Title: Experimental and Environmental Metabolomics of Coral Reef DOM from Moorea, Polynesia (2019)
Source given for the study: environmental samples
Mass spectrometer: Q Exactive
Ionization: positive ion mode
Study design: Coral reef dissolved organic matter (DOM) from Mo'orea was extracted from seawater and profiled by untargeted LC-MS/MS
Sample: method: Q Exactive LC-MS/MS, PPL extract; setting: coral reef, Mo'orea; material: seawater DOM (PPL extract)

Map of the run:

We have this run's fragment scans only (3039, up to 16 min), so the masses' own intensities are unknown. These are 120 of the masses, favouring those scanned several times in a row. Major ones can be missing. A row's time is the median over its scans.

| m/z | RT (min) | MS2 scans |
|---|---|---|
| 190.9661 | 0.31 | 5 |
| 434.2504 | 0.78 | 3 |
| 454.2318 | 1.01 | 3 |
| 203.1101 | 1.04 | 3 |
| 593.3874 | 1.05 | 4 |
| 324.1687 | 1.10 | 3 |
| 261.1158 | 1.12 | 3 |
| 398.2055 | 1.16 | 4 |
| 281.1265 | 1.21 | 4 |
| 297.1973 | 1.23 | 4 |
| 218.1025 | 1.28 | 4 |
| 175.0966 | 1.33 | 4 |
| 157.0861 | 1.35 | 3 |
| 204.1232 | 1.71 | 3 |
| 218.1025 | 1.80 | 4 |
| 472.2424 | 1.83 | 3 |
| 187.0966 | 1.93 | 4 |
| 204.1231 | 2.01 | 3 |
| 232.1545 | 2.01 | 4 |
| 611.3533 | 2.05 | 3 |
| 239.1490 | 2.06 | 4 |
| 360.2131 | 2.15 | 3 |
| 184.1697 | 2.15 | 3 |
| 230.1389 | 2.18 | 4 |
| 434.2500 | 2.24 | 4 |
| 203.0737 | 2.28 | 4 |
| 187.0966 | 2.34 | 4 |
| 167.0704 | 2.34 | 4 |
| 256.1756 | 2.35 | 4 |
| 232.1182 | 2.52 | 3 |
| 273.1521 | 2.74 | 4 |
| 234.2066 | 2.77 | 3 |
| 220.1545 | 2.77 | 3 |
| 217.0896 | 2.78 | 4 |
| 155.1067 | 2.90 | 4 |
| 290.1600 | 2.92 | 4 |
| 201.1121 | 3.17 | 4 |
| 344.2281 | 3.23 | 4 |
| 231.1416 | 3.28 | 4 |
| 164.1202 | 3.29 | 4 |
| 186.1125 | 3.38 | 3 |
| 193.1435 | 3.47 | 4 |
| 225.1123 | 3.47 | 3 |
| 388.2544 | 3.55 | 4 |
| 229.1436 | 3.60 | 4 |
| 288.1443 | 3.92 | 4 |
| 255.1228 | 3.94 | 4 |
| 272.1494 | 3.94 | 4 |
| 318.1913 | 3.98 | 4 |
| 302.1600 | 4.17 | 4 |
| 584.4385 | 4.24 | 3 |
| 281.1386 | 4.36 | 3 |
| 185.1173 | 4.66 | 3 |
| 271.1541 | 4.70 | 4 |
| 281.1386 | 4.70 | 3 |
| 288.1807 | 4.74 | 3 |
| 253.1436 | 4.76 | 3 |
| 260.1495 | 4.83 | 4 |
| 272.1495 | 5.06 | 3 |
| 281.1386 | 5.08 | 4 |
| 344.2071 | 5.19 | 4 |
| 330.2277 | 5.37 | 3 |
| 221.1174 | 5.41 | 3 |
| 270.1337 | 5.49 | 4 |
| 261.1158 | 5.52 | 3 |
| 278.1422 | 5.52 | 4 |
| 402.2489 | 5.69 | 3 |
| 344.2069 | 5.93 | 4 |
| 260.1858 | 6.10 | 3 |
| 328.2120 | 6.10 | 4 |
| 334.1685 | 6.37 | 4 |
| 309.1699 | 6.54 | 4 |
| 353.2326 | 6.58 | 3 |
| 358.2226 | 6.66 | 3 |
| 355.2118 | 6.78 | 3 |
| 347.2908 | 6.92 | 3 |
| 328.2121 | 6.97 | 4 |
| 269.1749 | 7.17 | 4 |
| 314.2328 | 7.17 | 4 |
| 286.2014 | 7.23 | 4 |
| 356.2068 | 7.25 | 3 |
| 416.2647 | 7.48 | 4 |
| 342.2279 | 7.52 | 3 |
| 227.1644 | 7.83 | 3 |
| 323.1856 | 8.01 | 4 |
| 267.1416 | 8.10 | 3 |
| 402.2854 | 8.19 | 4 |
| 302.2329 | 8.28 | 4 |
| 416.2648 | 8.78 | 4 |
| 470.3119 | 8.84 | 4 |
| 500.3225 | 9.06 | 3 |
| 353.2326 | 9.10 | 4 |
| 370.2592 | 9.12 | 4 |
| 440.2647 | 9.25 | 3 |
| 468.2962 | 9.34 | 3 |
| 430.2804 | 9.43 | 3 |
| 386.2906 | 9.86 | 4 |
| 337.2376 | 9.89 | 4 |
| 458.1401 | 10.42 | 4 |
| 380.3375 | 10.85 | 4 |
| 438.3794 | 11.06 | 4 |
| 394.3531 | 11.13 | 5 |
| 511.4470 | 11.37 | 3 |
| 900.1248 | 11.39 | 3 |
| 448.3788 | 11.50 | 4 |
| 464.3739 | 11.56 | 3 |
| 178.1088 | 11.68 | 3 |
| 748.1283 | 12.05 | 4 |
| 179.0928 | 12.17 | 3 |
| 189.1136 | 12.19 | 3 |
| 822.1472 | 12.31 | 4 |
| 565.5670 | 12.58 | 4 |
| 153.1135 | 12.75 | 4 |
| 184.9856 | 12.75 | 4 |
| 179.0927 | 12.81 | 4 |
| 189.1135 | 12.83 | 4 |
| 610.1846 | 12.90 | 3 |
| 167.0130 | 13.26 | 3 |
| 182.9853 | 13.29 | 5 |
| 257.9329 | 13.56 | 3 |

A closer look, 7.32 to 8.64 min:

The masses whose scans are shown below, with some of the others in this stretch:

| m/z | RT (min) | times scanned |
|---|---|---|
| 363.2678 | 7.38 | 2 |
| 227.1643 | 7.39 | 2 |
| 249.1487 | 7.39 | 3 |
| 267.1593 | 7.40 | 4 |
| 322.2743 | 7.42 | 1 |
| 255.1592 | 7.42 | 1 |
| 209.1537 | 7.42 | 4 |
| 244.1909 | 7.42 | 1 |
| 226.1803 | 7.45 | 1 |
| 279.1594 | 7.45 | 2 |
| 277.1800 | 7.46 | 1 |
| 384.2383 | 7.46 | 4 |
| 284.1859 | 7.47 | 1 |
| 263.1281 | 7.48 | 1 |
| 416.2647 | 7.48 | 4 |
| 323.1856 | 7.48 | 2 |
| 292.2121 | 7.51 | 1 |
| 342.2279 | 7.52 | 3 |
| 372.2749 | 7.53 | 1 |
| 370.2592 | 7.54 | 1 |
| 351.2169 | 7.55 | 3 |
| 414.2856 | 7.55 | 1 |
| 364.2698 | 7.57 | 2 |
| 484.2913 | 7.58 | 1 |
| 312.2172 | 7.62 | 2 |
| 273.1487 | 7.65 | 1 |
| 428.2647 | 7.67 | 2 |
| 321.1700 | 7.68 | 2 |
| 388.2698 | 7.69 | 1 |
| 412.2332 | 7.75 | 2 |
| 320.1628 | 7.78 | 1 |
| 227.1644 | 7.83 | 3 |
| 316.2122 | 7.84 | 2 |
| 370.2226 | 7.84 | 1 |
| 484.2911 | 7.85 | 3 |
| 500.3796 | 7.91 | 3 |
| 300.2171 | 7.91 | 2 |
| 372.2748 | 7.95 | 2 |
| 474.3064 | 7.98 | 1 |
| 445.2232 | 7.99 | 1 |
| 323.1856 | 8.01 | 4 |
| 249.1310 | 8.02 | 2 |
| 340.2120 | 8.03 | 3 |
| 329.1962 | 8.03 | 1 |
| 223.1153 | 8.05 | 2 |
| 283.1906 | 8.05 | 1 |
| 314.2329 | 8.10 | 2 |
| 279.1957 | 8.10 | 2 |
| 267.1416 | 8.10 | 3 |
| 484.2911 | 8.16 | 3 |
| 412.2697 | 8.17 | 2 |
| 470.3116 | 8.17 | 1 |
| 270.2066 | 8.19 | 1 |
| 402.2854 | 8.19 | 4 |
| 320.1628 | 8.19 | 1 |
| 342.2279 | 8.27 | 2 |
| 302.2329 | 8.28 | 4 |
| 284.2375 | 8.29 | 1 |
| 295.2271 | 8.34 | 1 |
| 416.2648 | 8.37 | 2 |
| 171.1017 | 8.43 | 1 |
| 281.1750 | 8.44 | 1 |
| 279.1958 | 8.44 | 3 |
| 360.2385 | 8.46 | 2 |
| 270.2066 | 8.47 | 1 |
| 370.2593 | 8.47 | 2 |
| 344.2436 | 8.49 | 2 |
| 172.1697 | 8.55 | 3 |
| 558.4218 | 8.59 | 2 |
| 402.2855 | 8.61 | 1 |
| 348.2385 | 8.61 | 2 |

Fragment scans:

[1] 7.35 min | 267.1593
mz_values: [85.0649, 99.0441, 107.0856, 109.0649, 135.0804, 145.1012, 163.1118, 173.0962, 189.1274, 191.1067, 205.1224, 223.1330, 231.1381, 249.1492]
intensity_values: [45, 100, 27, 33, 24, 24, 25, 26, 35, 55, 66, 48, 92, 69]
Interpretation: Ion formula C15H23O4+; adduct and structure open.
Assigned peaks: 85.0649 C5H9O+; 99.0441 C5H7O2+; 107.0856 C8H11+; 109.0649 C7H9O+; 163.1118 C11H15O+; 173.0962 C12H13O+; 189.1274 C13H17O+; 191.1067 C12H15O2+; 205.1224 C13H17O2+; 223.1330 C13H19O3+; 231.1381 C15H19O2+; 249.1492 C15H21O3+

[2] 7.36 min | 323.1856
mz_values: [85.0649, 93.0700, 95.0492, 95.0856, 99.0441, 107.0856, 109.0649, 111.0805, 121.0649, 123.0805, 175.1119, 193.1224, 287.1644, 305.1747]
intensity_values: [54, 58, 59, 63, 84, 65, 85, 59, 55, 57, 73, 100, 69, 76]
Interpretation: Ion formula C18H27O5+; adduct and structure open.
Assigned peaks: 85.0649 C5H9O+; 93.0700 C7H9+; 95.0492 C6H7O+; 95.0856 C7H11+; 99.0441 C5H7O2+; 107.0856 C8H11+; 109.0649 C7H9O+; 111.0805 C7H11O+; 121.0649 C8H9O+; 175.1119 C12H15O+; 193.1224 C12H17O2+; 287.1644 C18H23O3+; 305.1747 C18H25O4+

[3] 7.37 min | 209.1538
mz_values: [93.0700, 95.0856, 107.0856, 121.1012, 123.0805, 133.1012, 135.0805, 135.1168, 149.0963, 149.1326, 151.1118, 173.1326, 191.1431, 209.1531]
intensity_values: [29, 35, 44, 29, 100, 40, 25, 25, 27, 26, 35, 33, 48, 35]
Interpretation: Ion formula C13H21O2+; adduct and structure open.
Assigned peaks: 93.0700 C7H9+; 95.0856 C7H11+; 107.0856 C8H11+; 135.1168 C10H15+; 149.1326 C11H17+; 151.1118 C10H15O+; 173.1326 C13H17+; 191.1431 C13H19O+; 209.1531 precursor

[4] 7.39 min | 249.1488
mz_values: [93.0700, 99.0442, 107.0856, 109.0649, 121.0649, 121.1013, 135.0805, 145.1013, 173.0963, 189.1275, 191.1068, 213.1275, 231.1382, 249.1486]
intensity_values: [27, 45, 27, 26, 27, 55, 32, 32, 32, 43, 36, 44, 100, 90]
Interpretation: Ion formula C15H21O3+; adduct and structure open. Class: Prenol lipids.
Assigned peaks: 93.0700 C7H9+; 99.0442 C5H7O2+; 107.0856 C8H11+; 109.0649 C7H9O+; 121.0649 C8H9O+; 173.0963 C12H13O+; 189.1275 C13H17O+; 191.1068 C12H15O2+; 213.1275 C15H17O+; 231.1382 C15H19O2+; 249.1486 precursor

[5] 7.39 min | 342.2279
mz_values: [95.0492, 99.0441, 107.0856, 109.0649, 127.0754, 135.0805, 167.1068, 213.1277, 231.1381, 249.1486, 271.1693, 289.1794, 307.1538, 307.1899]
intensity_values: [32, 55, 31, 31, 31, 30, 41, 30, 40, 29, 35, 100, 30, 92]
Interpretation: Ion formula C18H32NO5+; adduct and structure open.
Assigned peaks: 95.0492 C6H7O+; 99.0441 C5H7O2+; 107.0856 C8H11+; 109.0649 C7H9O+; 127.0754 C7H11O2+; 167.1068 C10H15O2+; 213.1277 C15H17O+; 231.1381 C15H19O2+; 249.1486 C15H21O3+; 271.1693 C18H23O2+; 289.1794 C18H25O3+; 307.1899 C18H27O4+

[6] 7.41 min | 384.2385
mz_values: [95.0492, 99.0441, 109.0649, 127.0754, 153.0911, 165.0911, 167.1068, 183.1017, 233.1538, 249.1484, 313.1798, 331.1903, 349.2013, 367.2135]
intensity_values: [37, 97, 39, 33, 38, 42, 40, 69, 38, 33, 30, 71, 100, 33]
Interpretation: Likely formula C20H30O6 ([M+NH4]+, ion C20H34NO6+).
Assigned peaks: 95.0492 C6H7O+; 99.0441 C5H7O2+; 109.0649 C7H9O+; 127.0754 C7H11O2+; 153.0911 C9H13O2+; 165.0911 C10H13O2+; 167.1068 C10H15O2+; 183.1017 C10H15O3+; 233.1538 C15H21O2+; 249.1484 C15H21O3+; 313.1798 C20H25O3+; 331.1903 C20H27O4+; 349.2013 C20H29O5+

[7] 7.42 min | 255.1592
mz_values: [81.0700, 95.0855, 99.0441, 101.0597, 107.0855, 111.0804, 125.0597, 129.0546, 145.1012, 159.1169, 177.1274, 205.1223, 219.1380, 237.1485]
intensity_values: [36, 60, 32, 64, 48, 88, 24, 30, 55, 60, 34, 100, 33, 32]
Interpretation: Likely formula C14H22O4 ([M+H]+, ion C14H23O4+).
Assigned peaks: 81.0700 C6H9+; 95.0855 C7H11+; 99.0441 C5H7O2+; 101.0597 C5H9O2+; 107.0855 C8H11+; 111.0804 C7H11O+; 125.0597 C7H9O2+; 129.0546 C6H9O3+; 159.1169 C12H15+; 177.1274 C12H17O+; 205.1223 C13H17O2+; 219.1380 C14H19O2+; 237.1485 C14H21O3+

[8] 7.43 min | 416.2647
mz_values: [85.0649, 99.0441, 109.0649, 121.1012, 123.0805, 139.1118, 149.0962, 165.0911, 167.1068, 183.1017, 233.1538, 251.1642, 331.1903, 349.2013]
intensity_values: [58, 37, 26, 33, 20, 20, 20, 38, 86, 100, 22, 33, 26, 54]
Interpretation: Likely formula C21H34O7 ([M+NH4]+, ion C21H38NO7+).
Assigned peaks: 85.0649 C5H9O+; 99.0441 C5H7O2+; 109.0649 C7H9O+; 139.1118 C9H15O+; 165.0911 C10H13O2+; 167.1068 C10H15O2+; 183.1017 C10H15O3+; 251.1642 C15H23O3+; 331.1903 C20H27O4+; 349.2013 C20H29O5+

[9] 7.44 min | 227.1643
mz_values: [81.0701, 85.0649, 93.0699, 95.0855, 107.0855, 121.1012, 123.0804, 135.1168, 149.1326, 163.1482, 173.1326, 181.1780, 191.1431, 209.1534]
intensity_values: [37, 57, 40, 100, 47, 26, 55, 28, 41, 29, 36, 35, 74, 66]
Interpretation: Ion formula C13H23O3+; adduct and structure open.
Assigned peaks: 81.0701 C6H9+; 85.0649 C5H9O+; 93.0699 C7H9+; 95.0855 C7H11+; 107.0855 C8H11+; 135.1168 C10H15+; 149.1326 C11H17+; 163.1482 C12H19+; 173.1326 C13H17+; 191.1431 C13H19O+; 209.1534 C13H21O2+

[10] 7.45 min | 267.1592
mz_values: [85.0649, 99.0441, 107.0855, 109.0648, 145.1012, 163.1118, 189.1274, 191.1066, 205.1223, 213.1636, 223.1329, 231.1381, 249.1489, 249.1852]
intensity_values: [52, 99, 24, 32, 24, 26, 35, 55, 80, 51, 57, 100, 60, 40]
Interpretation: Ion formula C15H23O4+; adduct and structure open.
Assigned peaks: 85.0649 C5H9O+; 99.0441 C5H7O2+; 107.0855 C8H11+; 109.0648 C7H9O+; 163.1118 C11H15O+; 189.1274 C13H17O+; 191.1066 C12H15O2+; 205.1223 C13H17O2+; 223.1329 C13H19O3+; 231.1381 C15H19O2+; 249.1489 C15H21O3+

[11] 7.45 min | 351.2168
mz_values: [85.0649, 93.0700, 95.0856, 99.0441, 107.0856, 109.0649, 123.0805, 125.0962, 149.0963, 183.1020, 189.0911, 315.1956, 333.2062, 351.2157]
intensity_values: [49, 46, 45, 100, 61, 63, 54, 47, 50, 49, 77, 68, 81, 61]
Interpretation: Ion formula C20H31O5+; adduct and structure open.
Assigned peaks: 85.0649 C5H9O+; 93.0700 C7H9+; 95.0856 C7H11+; 99.0441 C5H7O2+; 107.0856 C8H11+; 109.0649 C7H9O+; 125.0962 C8H13O+; 183.1020 C10H15O3+; 189.0911 C12H13O2+; 315.1956 C20H27O3+; 333.2062 C20H29O4+; 351.2157 precursor

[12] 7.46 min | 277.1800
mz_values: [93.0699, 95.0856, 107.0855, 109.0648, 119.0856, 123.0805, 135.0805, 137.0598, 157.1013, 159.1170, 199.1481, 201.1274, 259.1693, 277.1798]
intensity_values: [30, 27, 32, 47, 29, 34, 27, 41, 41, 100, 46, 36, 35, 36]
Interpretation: Ion formula C17H25O3+; adduct and structure open.
Assigned peaks: 93.0699 C7H9+; 95.0856 C7H11+; 107.0855 C8H11+; 109.0648 C7H9O+; 119.0856 C9H11+; 137.0598 C8H9O2+; 157.1013 C12H13+; 159.1170 C12H15+; 199.1481 C15H19+; 201.1274 C14H17O+; 259.1693 C17H23O2+; 277.1798 precursor

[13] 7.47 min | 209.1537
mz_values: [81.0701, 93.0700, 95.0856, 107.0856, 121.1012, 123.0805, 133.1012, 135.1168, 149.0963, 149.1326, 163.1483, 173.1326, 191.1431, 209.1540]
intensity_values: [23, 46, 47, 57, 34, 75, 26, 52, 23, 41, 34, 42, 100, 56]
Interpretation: Ion formula C13H21O2+; adduct and structure open.
Assigned peaks: 81.0701 C6H9+; 93.0700 C7H9+; 95.0856 C7H11+; 107.0856 C8H11+; 135.1168 C10H15+; 149.1326 C11H17+; 163.1483 C12H19+; 173.1326 C13H17+; 191.1431 C13H19O+; 209.1540 precursor

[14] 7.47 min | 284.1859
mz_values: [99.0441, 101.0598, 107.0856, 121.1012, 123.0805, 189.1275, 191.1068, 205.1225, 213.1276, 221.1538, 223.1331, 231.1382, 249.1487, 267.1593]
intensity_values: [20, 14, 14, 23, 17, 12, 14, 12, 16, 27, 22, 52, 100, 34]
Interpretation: Likely formula C15H22O4 ([M+NH4]+, ion C15H26NO4+).
Assigned peaks: 99.0441 C5H7O2+; 101.0598 C5H9O2+; 107.0856 C8H11+; 189.1275 C13H17O+; 191.1068 C12H15O2+; 205.1225 C13H17O2+; 213.1276 C15H17O+; 221.1538 C14H21O2+; 223.1331 C13H19O3+; 231.1382 C15H19O2+; 249.1487 C15H21O3+; 267.1593 C15H23O4+

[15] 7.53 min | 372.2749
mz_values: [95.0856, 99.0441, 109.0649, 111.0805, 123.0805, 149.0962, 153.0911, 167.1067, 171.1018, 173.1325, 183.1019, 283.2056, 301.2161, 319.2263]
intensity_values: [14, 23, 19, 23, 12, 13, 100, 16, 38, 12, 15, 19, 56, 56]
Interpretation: Likely formula C20H34O5 ([M+NH4]+, ion C20H38NO5+).
Assigned peaks: 95.0856 C7H11+; 99.0441 C5H7O2+; 109.0649 C7H9O+; 111.0805 C7H11O+; 153.0911 C9H13O2+; 167.1067 C10H15O2+; 171.1018 C9H15O3+; 173.1325 C13H17+; 183.1019 C10H15O3+; 283.2056 C20H27O+; 301.2161 C20H29O2+; 319.2263 C20H31O3+

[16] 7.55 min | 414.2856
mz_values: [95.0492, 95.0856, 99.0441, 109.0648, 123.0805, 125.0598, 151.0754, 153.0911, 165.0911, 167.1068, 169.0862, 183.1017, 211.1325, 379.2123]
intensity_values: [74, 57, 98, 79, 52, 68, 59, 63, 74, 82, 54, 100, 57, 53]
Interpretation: Likely formula C22H36O6 ([M+NH4]+, ion C22H40NO6+).
Assigned peaks: 95.0492 C6H7O+; 95.0856 C7H11+; 99.0441 C5H7O2+; 109.0648 C7H9O+; 125.0598 C7H9O2+; 151.0754 C9H11O2+; 153.0911 C9H13O2+; 165.0911 C10H13O2+; 167.1068 C10H15O2+; 169.0862 C9H13O3+; 183.1017 C10H15O3+; 211.1325 C12H19O3+

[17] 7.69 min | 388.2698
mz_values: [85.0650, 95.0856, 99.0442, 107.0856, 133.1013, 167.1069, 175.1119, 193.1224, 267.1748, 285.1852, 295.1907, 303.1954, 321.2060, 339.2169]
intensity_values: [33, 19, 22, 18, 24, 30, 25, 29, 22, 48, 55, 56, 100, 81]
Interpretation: Likely formula C20H34O6 ([M+NH4]+, ion C20H38NO6+).
Assigned peaks: 85.0650 C5H9O+; 95.0856 C7H11+; 99.0442 C5H7O2+; 107.0856 C8H11+; 167.1069 C10H15O2+; 175.1119 C12H15O+; 193.1224 C12H17O2+; 285.1852 C19H25O2+; 295.1907 C17H27O4+; 303.1954 C19H27O3+; 321.2060 C19H29O4+; 339.2169 C19H31O5+

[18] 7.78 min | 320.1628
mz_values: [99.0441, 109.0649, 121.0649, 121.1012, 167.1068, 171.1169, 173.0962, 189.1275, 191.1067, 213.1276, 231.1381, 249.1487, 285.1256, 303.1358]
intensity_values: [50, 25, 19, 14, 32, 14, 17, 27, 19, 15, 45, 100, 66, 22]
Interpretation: Ion formula C15H27ClNO4+; adduct and structure open.
Assigned peaks: 99.0441 C5H7O2+; 109.0649 C7H9O+; 121.0649 C8H9O+; 167.1068 C10H15O2+; 171.1169 C13H15+; 173.0962 C12H13O+; 189.1275 C13H17O+; 191.1067 C12H15O2+; 285.1256 C15H22ClO3+; 303.1358 C15H24ClO4+

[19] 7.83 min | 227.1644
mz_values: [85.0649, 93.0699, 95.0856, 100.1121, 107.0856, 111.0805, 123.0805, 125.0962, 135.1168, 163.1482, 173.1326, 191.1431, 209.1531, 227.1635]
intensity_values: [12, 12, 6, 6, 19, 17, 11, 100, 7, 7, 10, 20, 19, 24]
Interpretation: Level 3: related to the [M+H-H2O]+ ion of 10-Hydroxydecanoic acid, O=C(O)CCCCCCCCCO, with +C3H4O (+56.0262 Da). (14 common, 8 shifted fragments) Ion formula C13H23O3+. The link is tentative.
Assigned peaks: 85.0649 C5H9O+; 93.0699 C7H9+; 95.0856 C7H11+; 107.0856 C8H11+; 111.0805 C7H11O+; 125.0962 C8H13O+; 135.1168 C10H15+; 191.1431 C13H19O+; 209.1531 C13H21O2+; 227.1635 precursor

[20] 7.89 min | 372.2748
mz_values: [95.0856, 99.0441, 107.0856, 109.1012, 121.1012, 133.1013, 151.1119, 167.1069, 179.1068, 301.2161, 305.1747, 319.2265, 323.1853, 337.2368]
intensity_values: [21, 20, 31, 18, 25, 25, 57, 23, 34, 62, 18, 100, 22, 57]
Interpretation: Likely formula C20H34O5 ([M+NH4]+, ion C20H38NO5+).
Assigned peaks: 95.0856 C7H11+; 99.0441 C5H7O2+; 107.0856 C8H11+; 109.1012 C8H13+; 151.1119 C10H15O+; 167.1069 C10H15O2+; 179.1068 C11H15O2+; 301.2161 C20H29O2+; 319.2265 C20H31O3+; 337.2368 C20H33O4+

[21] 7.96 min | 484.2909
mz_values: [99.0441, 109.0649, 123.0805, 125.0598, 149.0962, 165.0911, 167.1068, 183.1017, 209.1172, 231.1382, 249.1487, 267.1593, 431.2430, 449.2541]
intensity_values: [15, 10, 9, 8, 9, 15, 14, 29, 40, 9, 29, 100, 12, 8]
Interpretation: Likely formula C25H38O8 ([M+NH4]+, ion C25H42NO8+).
Assigned peaks: 99.0441 C5H7O2+; 109.0649 C7H9O+; 125.0598 C7H9O2+; 165.0911 C10H13O2+; 167.1068 C10H15O2+; 183.1017 C10H15O3+; 209.1172 C12H17O3+; 231.1382 C15H19O2+; 249.1487 C15H21O3+; 267.1593 C15H23O4+; 431.2430 C25H35O6+; 449.2541 C25H37O7+

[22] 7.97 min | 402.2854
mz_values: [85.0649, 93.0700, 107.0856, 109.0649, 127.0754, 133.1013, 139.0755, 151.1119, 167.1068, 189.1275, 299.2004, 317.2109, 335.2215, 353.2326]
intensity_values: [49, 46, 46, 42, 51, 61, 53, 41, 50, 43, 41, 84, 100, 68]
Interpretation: Likely formula C21H36O6 ([M+NH4]+, ion C21H40NO6+).
Assigned peaks: 85.0649 C5H9O+; 93.0700 C7H9+; 107.0856 C8H11+; 109.0649 C7H9O+; 127.0754 C7H11O2+; 139.0755 C8H11O2+; 151.1119 C10H15O+; 167.1068 C10H15O2+; 189.1275 C13H17O+; 299.2004 C20H27O2+; 317.2109 C20H29O3+; 335.2215 C20H31O4+; 353.2326 C20H33O5+

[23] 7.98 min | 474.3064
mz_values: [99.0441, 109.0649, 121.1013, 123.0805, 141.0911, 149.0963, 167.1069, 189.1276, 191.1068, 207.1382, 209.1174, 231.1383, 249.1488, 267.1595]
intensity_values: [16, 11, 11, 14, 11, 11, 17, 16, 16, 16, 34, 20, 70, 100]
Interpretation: Likely formula C24H40O8 ([M+NH4]+, ion C24H44NO8+).
Assigned peaks: 99.0441 C5H7O2+; 109.0649 C7H9O+; 141.0911 C8H13O2+; 167.1069 C10H15O2+; 189.1276 C13H17O+; 191.1068 C12H15O2+; 207.1382 C13H19O2+; 209.1174 C12H17O3+; 231.1383 C15H19O2+; 249.1488 C15H21O3+; 267.1595 C15H23O4+

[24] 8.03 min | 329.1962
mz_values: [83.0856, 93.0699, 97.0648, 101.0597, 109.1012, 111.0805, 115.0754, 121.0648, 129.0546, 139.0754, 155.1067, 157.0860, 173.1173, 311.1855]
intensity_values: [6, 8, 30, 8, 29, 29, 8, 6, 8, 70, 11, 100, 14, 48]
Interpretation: Ion formula C17H29O6+; adduct and structure open.
Assigned peaks: 83.0856 C6H11+; 93.0699 C7H9+; 97.0648 C6H9O+; 101.0597 C5H9O2+; 109.1012 C8H13+; 111.0805 C7H11O+; 115.0754 C6H11O2+; 121.0648 C8H9O+; 129.0546 C6H9O3+; 139.0754 C8H11O2+; 155.1067 C9H15O2+; 157.0860 C8H13O3+; 173.1173 C9H17O3+; 311.1855 C17H27O5+

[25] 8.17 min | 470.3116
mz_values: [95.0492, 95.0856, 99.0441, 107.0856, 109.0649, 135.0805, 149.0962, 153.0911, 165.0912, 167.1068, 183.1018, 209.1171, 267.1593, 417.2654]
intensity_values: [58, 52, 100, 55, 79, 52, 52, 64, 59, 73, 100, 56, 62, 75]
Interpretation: Likely formula C25H40O7 ([M+NH4]+, ion C25H44NO7+).
Assigned peaks: 95.0492 C6H7O+; 95.0856 C7H11+; 99.0441 C5H7O2+; 107.0856 C8H11+; 109.0649 C7H9O+; 153.0911 C9H13O2+; 165.0912 C10H13O2+; 167.1068 C10H15O2+; 183.1018 C10H15O3+; 209.1171 C12H17O3+; 267.1593 C15H23O4+

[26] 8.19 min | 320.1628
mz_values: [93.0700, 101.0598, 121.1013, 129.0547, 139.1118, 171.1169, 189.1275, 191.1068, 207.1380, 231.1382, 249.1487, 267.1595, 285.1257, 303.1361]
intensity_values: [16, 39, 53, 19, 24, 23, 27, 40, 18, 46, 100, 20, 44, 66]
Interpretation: Ion formula C15H27ClNO4+; adduct and structure open.
Assigned peaks: 93.0700 C7H9+; 101.0598 C5H9O2+; 129.0547 C6H9O3+; 139.1118 C9H15O+; 171.1169 C13H15+; 189.1275 C13H17O+; 191.1068 C12H15O2+; 207.1380 C13H19O2+; 285.1257 C15H22ClO3+; 303.1361 C15H24ClO4+

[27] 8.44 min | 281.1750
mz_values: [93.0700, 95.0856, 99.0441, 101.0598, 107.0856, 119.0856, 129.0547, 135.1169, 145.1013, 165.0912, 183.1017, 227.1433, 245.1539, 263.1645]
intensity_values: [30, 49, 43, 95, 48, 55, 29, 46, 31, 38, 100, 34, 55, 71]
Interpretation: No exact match. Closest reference: 7-methylidene-10-oxo-4-propan-2-ylundec-5-enoic acid, C=C(C=CC(CCC(=O)O)C(C)C)CCC(C)=O ([M+H]+ 253.1798), shifted by +27.9949 (+CO). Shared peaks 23, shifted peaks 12. That gives C16H24O4 ([M+H]+). The link is tentative.
Assigned peaks: 93.0700 C7H9+; 95.0856 C7H11+; 99.0441 C5H7O2+; 101.0598 C5H9O2+; 107.0856 C8H11+; 119.0856 C9H11+; 129.0547 C6H9O3+; 135.1169 C10H15+; 165.0912 C10H13O2+; 227.1433 C16H19O+; 245.1539 C16H21O2+; 263.1645 C16H23O3+

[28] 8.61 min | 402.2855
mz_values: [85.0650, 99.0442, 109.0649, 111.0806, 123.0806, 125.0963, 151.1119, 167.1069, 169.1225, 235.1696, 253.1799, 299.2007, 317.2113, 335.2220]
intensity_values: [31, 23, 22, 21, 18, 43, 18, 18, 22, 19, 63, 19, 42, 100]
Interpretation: Likely formula C21H36O6 ([M+NH4]+, ion C21H40NO6+).
Assigned peaks: 85.0650 C5H9O+; 99.0442 C5H7O2+; 109.0649 C7H9O+; 111.0806 C7H11O+; 125.0963 C8H13O+; 151.1119 C10H15O+; 167.1069 C10H15O2+; 169.1225 C10H17O2+; 253.1799 C15H25O3+; 299.2007 C20H27O2+; 317.2113 C20H29O3+; 335.2220 C20H31O4+

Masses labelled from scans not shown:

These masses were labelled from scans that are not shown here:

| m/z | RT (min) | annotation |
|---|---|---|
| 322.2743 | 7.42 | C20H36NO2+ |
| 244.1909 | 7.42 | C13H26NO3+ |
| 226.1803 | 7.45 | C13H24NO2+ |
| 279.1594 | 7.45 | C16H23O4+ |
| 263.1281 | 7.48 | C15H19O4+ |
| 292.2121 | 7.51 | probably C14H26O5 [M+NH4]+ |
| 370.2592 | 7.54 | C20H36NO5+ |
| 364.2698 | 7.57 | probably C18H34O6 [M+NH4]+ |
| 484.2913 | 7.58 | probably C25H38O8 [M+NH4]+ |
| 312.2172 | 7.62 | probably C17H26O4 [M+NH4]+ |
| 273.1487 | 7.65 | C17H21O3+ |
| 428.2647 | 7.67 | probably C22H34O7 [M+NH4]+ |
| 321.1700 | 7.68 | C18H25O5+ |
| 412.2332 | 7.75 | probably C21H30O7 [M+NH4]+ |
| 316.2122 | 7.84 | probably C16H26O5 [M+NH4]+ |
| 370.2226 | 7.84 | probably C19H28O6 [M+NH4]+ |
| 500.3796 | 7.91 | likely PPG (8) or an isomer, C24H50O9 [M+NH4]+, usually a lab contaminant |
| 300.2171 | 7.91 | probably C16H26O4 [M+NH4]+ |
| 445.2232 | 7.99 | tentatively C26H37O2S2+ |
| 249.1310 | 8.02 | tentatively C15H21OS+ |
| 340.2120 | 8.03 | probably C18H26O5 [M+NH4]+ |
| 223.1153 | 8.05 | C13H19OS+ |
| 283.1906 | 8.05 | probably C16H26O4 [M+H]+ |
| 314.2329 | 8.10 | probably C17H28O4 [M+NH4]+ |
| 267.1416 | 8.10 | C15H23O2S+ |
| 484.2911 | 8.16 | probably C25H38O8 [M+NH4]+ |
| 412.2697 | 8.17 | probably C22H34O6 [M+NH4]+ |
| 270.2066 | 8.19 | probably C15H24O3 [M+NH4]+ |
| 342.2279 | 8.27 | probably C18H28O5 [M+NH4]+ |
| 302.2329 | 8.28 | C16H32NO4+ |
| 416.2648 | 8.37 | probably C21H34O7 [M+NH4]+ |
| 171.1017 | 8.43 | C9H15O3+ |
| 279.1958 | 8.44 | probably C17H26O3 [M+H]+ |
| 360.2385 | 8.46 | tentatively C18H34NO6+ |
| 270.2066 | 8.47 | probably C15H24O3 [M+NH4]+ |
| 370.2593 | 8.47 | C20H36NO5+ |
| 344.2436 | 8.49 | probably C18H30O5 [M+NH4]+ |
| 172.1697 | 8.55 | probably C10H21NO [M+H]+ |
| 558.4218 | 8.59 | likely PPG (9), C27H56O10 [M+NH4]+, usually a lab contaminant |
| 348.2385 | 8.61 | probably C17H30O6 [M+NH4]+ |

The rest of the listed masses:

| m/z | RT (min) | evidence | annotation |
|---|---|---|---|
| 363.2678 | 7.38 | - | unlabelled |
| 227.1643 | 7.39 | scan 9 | C13H23O3+ |
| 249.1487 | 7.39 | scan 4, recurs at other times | C15H21O3+ (perhaps background, or a peak's tail) |
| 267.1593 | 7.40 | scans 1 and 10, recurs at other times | C15H23O4+ (perhaps background, or a peak's tail) |
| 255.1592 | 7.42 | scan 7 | probably C14H22O4 [M+H]+ |
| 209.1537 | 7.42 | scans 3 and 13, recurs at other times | C13H21O2+ (perhaps background, or a peak's tail) |
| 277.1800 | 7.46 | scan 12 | C17H25O3+ |
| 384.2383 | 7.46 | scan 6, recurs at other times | probably C20H30O6 [M+NH4]+ (perhaps background, or a peak's tail) |
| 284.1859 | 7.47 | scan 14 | probably C15H22O4 [M+NH4]+ |
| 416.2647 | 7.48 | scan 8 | probably C21H34O7 [M+NH4]+ |
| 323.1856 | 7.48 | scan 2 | C18H27O5+ |
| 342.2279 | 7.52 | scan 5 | C18H32NO5+ |
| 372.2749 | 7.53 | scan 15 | probably C20H34O5 [M+NH4]+ |
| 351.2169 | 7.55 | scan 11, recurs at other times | C20H31O5+ (perhaps background, or a peak's tail) |
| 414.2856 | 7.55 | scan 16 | probably C22H36O6 [M+NH4]+ |
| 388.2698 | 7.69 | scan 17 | probably C20H34O6 [M+NH4]+ |
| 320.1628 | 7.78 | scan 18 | C15H27ClNO4+ |
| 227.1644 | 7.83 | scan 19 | C13H23O3+ |
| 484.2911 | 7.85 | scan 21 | probably C25H38O8 [M+NH4]+ |
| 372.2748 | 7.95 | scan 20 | probably C20H34O5 [M+NH4]+ |
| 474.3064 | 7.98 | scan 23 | probably C24H40O8 [M+NH4]+ |
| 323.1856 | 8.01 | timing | probably [M+H]+ of the molecule that gives 340.2120 (C18H26O5) |
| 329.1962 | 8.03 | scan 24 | C17H29O6+ |
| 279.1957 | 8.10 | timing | probably [M+H-H2O]+ of the molecule that gives 314.2329 (C17H28O4) |
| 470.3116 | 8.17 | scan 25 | probably C25H40O7 [M+NH4]+ |
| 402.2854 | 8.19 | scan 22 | probably C21H36O6 [M+NH4]+ |
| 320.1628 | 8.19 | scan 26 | C15H27ClNO4+ |
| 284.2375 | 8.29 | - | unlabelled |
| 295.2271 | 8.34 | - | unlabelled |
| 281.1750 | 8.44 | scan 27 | probably C16H24O4 [M+H]+ |
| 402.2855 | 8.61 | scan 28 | probably C21H36O6 [M+NH4]+ |

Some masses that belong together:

- At 8.03 min, 2 masses probably come from one molecule, C18H26O5: 340.2120 [M+NH4]+ and 323.1856 [M+H]+.
- At 8.10 min, 2 masses probably come from one molecule, C17H28O4: 314.2329 [M+NH4]+ and 279.1957 [M+H-H2O]+.